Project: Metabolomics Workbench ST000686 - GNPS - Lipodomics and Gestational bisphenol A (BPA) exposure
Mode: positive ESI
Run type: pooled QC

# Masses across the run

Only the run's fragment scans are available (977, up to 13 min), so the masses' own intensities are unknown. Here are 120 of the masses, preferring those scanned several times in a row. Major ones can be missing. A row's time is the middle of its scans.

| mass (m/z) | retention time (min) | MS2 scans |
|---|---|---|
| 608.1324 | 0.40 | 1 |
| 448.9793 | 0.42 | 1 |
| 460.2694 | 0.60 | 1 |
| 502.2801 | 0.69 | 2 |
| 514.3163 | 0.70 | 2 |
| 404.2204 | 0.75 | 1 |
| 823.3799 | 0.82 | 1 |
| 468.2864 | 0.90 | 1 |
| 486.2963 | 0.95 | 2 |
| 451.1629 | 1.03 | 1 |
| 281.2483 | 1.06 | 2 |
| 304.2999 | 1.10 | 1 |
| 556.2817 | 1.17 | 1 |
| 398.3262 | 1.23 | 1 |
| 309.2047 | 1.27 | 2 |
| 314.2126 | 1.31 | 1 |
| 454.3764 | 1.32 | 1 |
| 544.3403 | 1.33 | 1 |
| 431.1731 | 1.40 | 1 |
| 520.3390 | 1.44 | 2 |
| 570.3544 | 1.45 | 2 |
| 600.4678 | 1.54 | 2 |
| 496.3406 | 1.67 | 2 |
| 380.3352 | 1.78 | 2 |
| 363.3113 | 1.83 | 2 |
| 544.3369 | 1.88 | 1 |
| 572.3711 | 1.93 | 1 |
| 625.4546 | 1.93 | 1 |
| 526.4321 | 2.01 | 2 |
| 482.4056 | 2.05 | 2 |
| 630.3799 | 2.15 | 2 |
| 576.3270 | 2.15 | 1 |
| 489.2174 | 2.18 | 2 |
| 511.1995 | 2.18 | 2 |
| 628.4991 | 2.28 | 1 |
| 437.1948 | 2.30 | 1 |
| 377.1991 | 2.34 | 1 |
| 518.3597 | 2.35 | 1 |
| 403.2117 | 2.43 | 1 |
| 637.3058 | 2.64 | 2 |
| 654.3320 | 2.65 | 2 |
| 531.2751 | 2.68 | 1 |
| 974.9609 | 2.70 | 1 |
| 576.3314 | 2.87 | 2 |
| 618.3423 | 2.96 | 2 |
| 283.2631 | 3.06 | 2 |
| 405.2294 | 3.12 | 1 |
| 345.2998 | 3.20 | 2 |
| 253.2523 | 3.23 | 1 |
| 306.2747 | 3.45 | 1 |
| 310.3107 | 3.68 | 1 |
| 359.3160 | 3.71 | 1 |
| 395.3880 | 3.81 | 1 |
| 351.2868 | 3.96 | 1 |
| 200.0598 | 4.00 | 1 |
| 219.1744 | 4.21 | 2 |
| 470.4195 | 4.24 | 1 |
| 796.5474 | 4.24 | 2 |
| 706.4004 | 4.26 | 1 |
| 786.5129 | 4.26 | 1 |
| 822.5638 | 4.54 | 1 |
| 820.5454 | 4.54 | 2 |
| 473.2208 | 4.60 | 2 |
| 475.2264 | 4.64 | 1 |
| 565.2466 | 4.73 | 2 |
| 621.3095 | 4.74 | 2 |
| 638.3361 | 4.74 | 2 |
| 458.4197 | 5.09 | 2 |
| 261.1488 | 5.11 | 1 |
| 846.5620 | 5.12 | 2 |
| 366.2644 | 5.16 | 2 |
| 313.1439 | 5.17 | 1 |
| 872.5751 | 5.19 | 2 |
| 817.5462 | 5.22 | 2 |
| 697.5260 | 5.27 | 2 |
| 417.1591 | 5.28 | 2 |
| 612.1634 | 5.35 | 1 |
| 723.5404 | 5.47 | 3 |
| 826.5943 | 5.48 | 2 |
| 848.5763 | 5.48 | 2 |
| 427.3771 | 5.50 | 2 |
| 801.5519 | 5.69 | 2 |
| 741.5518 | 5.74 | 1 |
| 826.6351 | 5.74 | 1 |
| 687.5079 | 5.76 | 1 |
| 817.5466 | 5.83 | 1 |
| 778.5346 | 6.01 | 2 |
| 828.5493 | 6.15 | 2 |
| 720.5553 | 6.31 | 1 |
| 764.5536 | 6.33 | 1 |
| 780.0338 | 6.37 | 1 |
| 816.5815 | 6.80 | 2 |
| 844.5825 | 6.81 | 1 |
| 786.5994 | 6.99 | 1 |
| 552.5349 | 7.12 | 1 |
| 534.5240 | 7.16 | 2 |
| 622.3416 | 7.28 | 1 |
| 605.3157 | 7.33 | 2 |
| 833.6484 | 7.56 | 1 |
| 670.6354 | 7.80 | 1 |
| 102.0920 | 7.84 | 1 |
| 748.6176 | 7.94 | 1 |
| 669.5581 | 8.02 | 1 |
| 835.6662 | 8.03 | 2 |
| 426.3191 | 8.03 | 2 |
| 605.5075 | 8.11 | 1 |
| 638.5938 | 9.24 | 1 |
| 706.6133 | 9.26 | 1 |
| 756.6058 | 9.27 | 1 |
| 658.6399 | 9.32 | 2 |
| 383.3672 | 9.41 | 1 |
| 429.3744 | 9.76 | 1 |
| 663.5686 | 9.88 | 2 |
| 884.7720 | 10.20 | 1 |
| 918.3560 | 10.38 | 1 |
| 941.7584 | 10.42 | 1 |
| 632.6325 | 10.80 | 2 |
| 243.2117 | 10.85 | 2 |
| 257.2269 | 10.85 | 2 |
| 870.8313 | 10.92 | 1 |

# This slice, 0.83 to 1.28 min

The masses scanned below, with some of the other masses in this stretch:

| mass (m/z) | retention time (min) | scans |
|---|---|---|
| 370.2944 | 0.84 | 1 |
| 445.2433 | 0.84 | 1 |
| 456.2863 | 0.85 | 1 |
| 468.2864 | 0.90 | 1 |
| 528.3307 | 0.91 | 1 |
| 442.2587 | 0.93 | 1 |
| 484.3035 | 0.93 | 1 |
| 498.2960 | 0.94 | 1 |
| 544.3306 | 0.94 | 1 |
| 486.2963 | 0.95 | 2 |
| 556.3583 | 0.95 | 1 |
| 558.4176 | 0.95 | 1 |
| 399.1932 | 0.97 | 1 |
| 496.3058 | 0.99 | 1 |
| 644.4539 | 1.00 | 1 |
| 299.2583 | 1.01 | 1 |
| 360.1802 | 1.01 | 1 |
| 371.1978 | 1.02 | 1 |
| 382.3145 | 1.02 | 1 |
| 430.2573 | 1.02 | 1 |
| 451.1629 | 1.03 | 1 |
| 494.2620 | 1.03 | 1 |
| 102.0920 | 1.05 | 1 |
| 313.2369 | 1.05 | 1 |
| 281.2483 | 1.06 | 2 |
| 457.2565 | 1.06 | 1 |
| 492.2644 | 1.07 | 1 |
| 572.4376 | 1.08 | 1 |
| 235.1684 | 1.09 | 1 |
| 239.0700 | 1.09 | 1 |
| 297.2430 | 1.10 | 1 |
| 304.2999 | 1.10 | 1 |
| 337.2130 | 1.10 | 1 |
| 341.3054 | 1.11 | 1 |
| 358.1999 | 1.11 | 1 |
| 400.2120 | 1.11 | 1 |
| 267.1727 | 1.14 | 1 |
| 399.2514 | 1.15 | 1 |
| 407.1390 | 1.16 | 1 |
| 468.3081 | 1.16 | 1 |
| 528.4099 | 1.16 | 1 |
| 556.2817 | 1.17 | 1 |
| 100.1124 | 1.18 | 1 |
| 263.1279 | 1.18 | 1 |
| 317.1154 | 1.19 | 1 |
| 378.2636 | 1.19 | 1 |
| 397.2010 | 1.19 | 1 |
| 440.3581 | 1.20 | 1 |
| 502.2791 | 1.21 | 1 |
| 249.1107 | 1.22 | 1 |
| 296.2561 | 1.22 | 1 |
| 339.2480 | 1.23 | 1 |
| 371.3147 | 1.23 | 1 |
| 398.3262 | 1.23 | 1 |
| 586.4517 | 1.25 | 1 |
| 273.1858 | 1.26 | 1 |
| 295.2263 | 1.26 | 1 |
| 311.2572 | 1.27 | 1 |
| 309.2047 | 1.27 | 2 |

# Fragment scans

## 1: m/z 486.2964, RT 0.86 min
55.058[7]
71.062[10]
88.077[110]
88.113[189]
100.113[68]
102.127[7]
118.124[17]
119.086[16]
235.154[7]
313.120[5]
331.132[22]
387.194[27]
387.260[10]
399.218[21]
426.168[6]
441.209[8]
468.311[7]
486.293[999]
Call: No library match. Ranked ion formulas (unconfirmed): C25H45NO6P+, score 0.25. Small ions: 119.086 C9H11+, 100.113 C6H14N+, 88.113 C5H14N+, 88.077 C4H10NO+.

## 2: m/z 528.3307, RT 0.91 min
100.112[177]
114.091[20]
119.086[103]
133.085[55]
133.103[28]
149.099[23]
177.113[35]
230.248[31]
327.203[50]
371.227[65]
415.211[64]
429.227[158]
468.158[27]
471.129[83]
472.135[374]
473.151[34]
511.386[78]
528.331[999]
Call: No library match. No formula scored well. Small ions: 119.086 C9H11+, 100.112 C6H14N+.

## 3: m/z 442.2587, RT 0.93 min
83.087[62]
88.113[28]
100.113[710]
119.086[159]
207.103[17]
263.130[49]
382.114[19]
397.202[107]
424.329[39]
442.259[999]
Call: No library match. Ranked ion formulas (unconfirmed): C26H36NO5+, score 0.63. If C26H36NO5+: assigned ions: 397.202 C24H29O5+, 263.130 C15H19O4+, 119.086 C9H11+, 100.113 C6H14N+, 83.087 C6H11+. Mass differences fit C2H7N to 397.202.

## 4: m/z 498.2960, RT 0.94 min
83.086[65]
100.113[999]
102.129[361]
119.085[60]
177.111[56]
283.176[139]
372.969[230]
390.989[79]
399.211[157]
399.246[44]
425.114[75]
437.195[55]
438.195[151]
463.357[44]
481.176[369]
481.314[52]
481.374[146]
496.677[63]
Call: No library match. No formula scored well. Small ions: 102.129 C6H16N+, 100.113 C6H14N+, 83.086 C6H11+.

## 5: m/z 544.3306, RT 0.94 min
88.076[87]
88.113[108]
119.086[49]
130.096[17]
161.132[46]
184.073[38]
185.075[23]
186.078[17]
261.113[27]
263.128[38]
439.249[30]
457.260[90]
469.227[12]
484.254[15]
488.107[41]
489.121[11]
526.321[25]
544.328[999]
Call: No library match. No formula scored well. Mass differences fit H2O to 526.321. Small ions: 119.086 C9H11+, 88.113 C5H14N+, 88.076 C4H10NO+.

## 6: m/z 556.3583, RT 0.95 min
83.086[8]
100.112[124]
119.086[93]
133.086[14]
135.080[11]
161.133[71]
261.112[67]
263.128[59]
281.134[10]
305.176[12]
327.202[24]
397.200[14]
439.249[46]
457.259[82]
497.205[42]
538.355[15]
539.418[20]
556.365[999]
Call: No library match. Ranked ion formulas (unconfirmed): C26H55NO9P+, score 0.09; C28H50N3O8+, score 0.09. Small ions: 161.133 C12H17+, 119.086 C9H11+, 100.112 C6H14N+, 83.086 C6H11+.

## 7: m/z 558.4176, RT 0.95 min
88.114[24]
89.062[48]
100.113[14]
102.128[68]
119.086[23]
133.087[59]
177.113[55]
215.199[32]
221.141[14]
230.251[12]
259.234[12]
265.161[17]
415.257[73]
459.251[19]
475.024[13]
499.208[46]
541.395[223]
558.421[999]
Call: Ion formula probably C27H60NO10+.
Peak assignments:
- 119.086: C9H11+
- 133.087: C6H13O3+
- 177.113: C8H17O4+
- 265.161: C19H21O+
- 415.257: C18H39O10+ (loss of C9H21N)
- 541.395: C27H57O10+ (loss of NH3)
- 558.421: C27H60NO10+ precursor

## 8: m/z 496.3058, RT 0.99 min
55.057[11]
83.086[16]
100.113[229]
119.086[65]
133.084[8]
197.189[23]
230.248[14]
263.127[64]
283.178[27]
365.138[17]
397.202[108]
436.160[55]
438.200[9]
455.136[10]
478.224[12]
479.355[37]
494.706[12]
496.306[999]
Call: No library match. Ranked ion formulas (unconfirmed): C30H42NO5+, score 0.35; C23H47NO8P+, score 0.09. Small ions: 119.086 C9H11+, 100.113 C6H14N+, 83.086 C6H11+.

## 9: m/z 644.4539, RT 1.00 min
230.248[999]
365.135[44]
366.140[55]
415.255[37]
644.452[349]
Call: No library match. Ranked ion formulas (unconfirmed): C38H62NO7+, score 0.11.

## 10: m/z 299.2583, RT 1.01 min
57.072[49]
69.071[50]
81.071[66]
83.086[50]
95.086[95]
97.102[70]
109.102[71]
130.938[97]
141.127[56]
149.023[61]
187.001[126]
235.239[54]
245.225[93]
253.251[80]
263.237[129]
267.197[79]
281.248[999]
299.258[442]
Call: Ion C18H35O3+, likely [M+H]+ of C18H34O3; structure open. Class: Fatty Acyls.
Peak assignments:
- 69.071: C5H9+
- 81.071: C6H9+
- 83.086: C6H11+
- 95.086: C7H11+
- 97.102: C7H13+
- 109.102: C8H13+ (loss of C10H22O3)
- 141.127: C9H17O+ (loss of C9H18O2)
- 245.225: C18H29+ (loss of 3 H2O)
- 253.251: C17H33O+ (loss of CH2O2)
- 263.237: C18H31O+ (loss of 2 H2O)
- 281.248: C18H33O2+ (loss of H2O)
- 299.258: C18H35O3+ precursor
Candidates for C18H34O3 [M+H]+, with the chance of each:
- 10-Oxooctadecanoic acid, CCCCCCCCC(=O)CCCCCCCCC(=O)O 16%
- FA 18:1+1O, CCCCCCCCC1OC1CCCCCCCC(=O)O 7%
- 9-Oxooctadecanoic acid, CCCCCCCCCC(=O)CCCCCCCC(=O)O 4%
- 8-oxo-octadecanoic acid, CCCCCCCCCCC(=O)CCCCCCC(=O)O 4%
- other 69%

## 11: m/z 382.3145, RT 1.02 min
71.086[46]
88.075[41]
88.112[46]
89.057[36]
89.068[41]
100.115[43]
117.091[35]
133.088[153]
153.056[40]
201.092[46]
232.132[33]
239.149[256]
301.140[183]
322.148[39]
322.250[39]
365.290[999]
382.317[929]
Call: Ion C19H44NO6+, likely [M+NH4]+ of C19H40O6; structure open. Class: Organooxygen compounds.
Peak assignments:
- 71.086: C5H11+
- 239.149: C10H23O6+ (loss of C9H21N)
- 365.290: C19H41O6+ (loss of NH3)
- 382.317: C19H44NO6+ precursor
Candidates for C19H40O6 [M+NH4]+, with the chance of each:
- CC(C)CCCCCCOCCOCCOCCOCCOCCO 10%
- 3,6,9,12,15-Pentaoxatetracosan-1-ol, CCCCCCCCCOCCOCCOCCOCCOCCO 6%
- CCC(C)CCCCCOCCOCCOCCOCCOCCO 6%
- other 78%

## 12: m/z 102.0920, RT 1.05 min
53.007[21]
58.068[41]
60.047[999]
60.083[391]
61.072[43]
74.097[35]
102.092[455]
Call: Ion formula probably C5H12NO+.

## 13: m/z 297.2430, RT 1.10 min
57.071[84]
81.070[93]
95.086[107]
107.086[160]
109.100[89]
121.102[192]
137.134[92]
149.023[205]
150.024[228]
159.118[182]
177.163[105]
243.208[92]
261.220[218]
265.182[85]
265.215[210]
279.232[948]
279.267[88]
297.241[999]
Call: Ion formula C18H33O3+; adduct and structure open.
Peak assignments:
- 81.070: C6H9+
- 95.086: C7H11+
- 107.086: C8H11+ (loss of C10H22O3)
- 109.100: C8H13+ (loss of C10H20O3)
- 121.102: C9H13+ (loss of C9H20O3)
- 159.118: C12H15+
- 177.163: C13H21+ (loss of C5H12O3)
- 261.220: C18H29O+ (loss of 2 H2O)
- 265.215: C17H29O2+ (loss of CH4O)
- 279.232: C18H31O2+ (loss of H2O)
- 297.241: C18H33O3+ precursor

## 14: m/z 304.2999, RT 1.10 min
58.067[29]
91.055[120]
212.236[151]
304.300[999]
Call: Benzododecinium, CCCCCCCCCCCC[N+](C)(C)Cc1ccccc1 or a close isomer (C21H38N, [M]+). Class: Benzene and substituted derivatives.
Peak assignments:
- 91.055: C7H7+
- 212.236: C14H30N+ (loss of C7H8)
- 304.300: C21H38N+ precursor

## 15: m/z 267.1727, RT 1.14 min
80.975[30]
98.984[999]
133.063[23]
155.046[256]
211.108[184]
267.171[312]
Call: Tributyl phosphate, CCCCOP(=O)(OCCCC)OCCCC; C12H27O4P, [M+H]+. No standard was run. Class: Organic phosphoric acids and derivatives.
Peak assignments:
- 98.984: H4O4P+ (loss of C12H24)
- 155.046: C4H12O4P+ (loss of C8H16)
- 211.108: C8H20O4P+ (loss of C4H8)
- 267.171: C12H28O4P+ precursor
Candidates for C12H27O4P [M+H]+, with the chance of each:
- Tributyl phosphate, CCCCOP(=O)(OCCCC)OCCCC 92%
- other 8%

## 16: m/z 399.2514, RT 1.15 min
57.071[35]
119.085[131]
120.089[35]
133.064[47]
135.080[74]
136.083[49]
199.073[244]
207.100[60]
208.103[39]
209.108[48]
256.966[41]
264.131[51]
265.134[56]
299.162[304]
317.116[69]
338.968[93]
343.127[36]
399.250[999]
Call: [M+H]+ of C18H39O7P; a weak lead is Tri(butoxyethyl)phosphate, CCCCOCCOP(=O)(OCCOCCCC)OCCOCCCC or something close to it. Class: Organic phosphoric acids and derivatives.
Peak assignments:
- 57.071: C4H9+
- 119.085: C9H11+
- 133.064: C9H9O+
- 135.080: C9H11O+
- 199.073: C6H16O5P+
- 207.100: C12H15O3+
- 299.162: C12H28O6P+ (loss of C6H12O)
- 399.250: C18H40O7P+ precursor
Candidates for C18H39O7P [M+H]+, with the chance of each:
- Tri(butoxyethyl)phosphate, CCCCOCCOP(=O)(OCCOCCCC)OCCOCCCC 65%
- tris[1-(2-methylpropoxy)ethyl] phosphate, CC(C)COC(C)OP(=O)(OC(C)OCC(C)C)OC(C)OCC(C)C 11%
- other 24%

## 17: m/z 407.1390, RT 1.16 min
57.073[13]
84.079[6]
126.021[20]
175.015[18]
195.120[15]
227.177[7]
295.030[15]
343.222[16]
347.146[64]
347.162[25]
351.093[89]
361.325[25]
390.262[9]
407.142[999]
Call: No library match. Ranked ion formulas (unconfirmed): C18H23N4O5S+, score 0.14.

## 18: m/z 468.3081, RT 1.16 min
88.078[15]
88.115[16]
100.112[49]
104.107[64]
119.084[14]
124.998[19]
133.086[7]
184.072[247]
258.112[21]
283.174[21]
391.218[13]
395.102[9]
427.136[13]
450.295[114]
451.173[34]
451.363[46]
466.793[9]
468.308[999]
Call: Fragments are those of a lysophosphatidylcholine. Mass fits LPC 14:0, C22H46NO7P, as [M+H]+.
Peak assignments:
- 100.112: C6H14N+
- 104.107: C5H14NO+
- 184.072: C5H15NO4P+
- 258.112: C8H21NO6P+
- 450.295: C22H45NO6P+ (loss of H2O)
- 468.308: C22H47NO7P+ precursor

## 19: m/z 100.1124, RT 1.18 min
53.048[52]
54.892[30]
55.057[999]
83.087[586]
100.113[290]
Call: Ion formula C6H14N+; adduct and structure open. Some main peaks are unassigned, so the spectrum may be mixed.

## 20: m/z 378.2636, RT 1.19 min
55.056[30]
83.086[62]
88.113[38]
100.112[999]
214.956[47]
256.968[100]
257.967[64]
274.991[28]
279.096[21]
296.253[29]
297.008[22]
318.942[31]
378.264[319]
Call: Ion C22H36NO4+, likely [M+H]+ of C22H35NO4; structure open. Class: Benzene and substituted derivatives.
Peak assignments:
- 83.086: C6H11+
- 100.112: C6H14N+
- 378.264: C22H36NO4+ precursor

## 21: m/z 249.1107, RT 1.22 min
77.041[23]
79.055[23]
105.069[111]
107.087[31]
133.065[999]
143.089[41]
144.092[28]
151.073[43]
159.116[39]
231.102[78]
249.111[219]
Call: Ion formula C14H17O4+; adduct and structure open.
Peak assignments:
- 105.069: C8H9+ (loss of C6H8O4)
- 133.065: C9H9O+ (loss of C5H8O3)
- 231.102: C14H15O3+ (loss of H2O)
- 249.111: C14H17O4+ precursor

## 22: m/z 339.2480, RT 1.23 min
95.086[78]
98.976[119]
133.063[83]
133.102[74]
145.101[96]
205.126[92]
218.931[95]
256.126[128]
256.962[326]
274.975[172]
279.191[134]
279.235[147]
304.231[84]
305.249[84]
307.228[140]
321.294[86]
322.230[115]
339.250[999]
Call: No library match. No formula scored well. Small ions: 133.102 C10H13+, 95.086 C7H11+.

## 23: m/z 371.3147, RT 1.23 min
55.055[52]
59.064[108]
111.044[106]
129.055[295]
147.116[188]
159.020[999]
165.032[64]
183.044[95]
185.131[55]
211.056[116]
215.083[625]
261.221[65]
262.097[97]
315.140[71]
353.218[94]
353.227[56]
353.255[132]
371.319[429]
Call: Ion formula C22H43O4+; adduct and structure open. A better scan would help confirm this.

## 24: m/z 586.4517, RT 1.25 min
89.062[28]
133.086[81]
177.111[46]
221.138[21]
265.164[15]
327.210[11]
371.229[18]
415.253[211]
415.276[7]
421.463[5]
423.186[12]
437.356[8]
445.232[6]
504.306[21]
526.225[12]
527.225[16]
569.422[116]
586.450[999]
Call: [M+NH4]+ of C29H60O10; a weak lead is CCCCCCCCCCCOCCOCCOCCOCCOCCOCCOCCOCCOCCO or something close to it. Class: Organooxygen compounds.
Peak assignments:
- 133.086: C6H13O3+
- 177.111: C8H17O4+
- 221.138: C10H21O5+
- 265.164: C12H25O6+
- 371.229: C16H35O9+
- 415.253: C18H39O10+ (loss of C11H25N)
- 569.422: C29H61O10+ (loss of NH3)
- 586.450: C29H64NO10+ precursor
Candidates for C29H60O10 [M+NH4]+, with the chance of each:
- CCCCCCCCCCCOCCOCCOCCOCCOCCOCCOCCOCCOCCO 24%
- CCCCCCCCCC(C)OCCOCCOCCOCCOCCOCCOCCOCCOCCO (in silico) 5%
- other 71%

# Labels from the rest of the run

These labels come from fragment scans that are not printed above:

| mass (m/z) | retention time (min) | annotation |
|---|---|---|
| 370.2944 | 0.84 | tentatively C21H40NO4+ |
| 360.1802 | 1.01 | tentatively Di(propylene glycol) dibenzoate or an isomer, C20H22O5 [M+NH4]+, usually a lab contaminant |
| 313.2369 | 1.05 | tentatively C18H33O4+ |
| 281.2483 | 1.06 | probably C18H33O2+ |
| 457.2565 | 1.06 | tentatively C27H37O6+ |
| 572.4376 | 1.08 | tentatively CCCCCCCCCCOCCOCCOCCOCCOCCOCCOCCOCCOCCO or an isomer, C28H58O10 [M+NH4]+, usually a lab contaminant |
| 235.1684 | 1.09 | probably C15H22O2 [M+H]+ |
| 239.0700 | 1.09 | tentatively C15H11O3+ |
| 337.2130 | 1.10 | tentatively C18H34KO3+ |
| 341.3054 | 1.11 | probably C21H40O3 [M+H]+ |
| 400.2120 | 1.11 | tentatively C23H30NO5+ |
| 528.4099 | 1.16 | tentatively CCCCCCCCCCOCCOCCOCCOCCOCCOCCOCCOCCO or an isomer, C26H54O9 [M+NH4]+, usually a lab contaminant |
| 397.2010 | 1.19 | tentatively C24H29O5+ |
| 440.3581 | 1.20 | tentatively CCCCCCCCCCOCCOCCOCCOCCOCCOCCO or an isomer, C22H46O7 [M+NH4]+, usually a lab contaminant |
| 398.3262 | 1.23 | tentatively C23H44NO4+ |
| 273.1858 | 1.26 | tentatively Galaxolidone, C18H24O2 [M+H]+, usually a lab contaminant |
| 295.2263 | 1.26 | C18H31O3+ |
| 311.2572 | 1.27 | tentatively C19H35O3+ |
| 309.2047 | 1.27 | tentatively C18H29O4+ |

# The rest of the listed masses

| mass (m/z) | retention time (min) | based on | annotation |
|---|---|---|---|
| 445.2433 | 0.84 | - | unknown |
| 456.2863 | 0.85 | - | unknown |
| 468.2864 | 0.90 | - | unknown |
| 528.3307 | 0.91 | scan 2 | unknown |
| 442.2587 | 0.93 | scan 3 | unknown |
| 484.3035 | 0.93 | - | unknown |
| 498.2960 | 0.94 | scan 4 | unknown |
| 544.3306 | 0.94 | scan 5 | unknown |
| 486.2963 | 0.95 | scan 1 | unknown |
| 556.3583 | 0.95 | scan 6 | unknown |
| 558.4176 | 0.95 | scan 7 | tentatively C27H60NO10+ |
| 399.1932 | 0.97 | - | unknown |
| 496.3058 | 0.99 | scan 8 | unknown |
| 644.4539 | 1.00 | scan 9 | unknown |
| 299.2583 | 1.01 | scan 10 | probably C18H34O3 [M+H]+ |
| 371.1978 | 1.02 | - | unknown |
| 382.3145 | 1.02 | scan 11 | probably C19H40O6 [M+NH4]+ |
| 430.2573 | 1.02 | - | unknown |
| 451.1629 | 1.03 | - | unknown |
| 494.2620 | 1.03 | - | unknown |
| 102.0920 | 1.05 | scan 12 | tentatively C5H12NO+ |
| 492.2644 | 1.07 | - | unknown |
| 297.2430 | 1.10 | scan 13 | C18H33O3+ |
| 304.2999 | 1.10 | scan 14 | Benzododecinium or an isomer, C21H38N [M]+, usually a lab contaminant |
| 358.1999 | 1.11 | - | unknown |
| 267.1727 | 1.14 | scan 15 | Tributyl phosphate, C12H27O4P [M+H]+, usually a lab contaminant |
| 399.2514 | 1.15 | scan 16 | tentatively Tri(butoxyethyl)phosphate or an isomer, C18H39O7P [M+H]+, usually a lab contaminant |
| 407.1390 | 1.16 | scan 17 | unknown |
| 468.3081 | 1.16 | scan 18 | LPC 14:0, C22H46NO7P [M+H]+ |
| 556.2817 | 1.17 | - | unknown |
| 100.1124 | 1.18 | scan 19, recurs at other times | probably C6H14N+ (the spectrum may be mixed) (perhaps background, or a peak's tail) |
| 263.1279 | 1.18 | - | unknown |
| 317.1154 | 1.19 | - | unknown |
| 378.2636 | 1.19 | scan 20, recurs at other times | probably C22H35NO4 [M+H]+ (perhaps background, or a peak's tail) |
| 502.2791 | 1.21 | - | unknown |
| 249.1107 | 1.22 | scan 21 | C14H17O4+ |
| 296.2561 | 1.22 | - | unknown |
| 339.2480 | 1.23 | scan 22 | unknown |
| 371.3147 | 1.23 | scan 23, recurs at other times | probably C22H43O4+ (perhaps background, or a peak's tail) |
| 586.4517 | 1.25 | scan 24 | tentatively CCCCCCCCCCCOCCOCCOCCOCCOCCOCCOCCOCCOCCO or an isomer, C29H60O10 [M+NH4]+, usually a lab contaminant |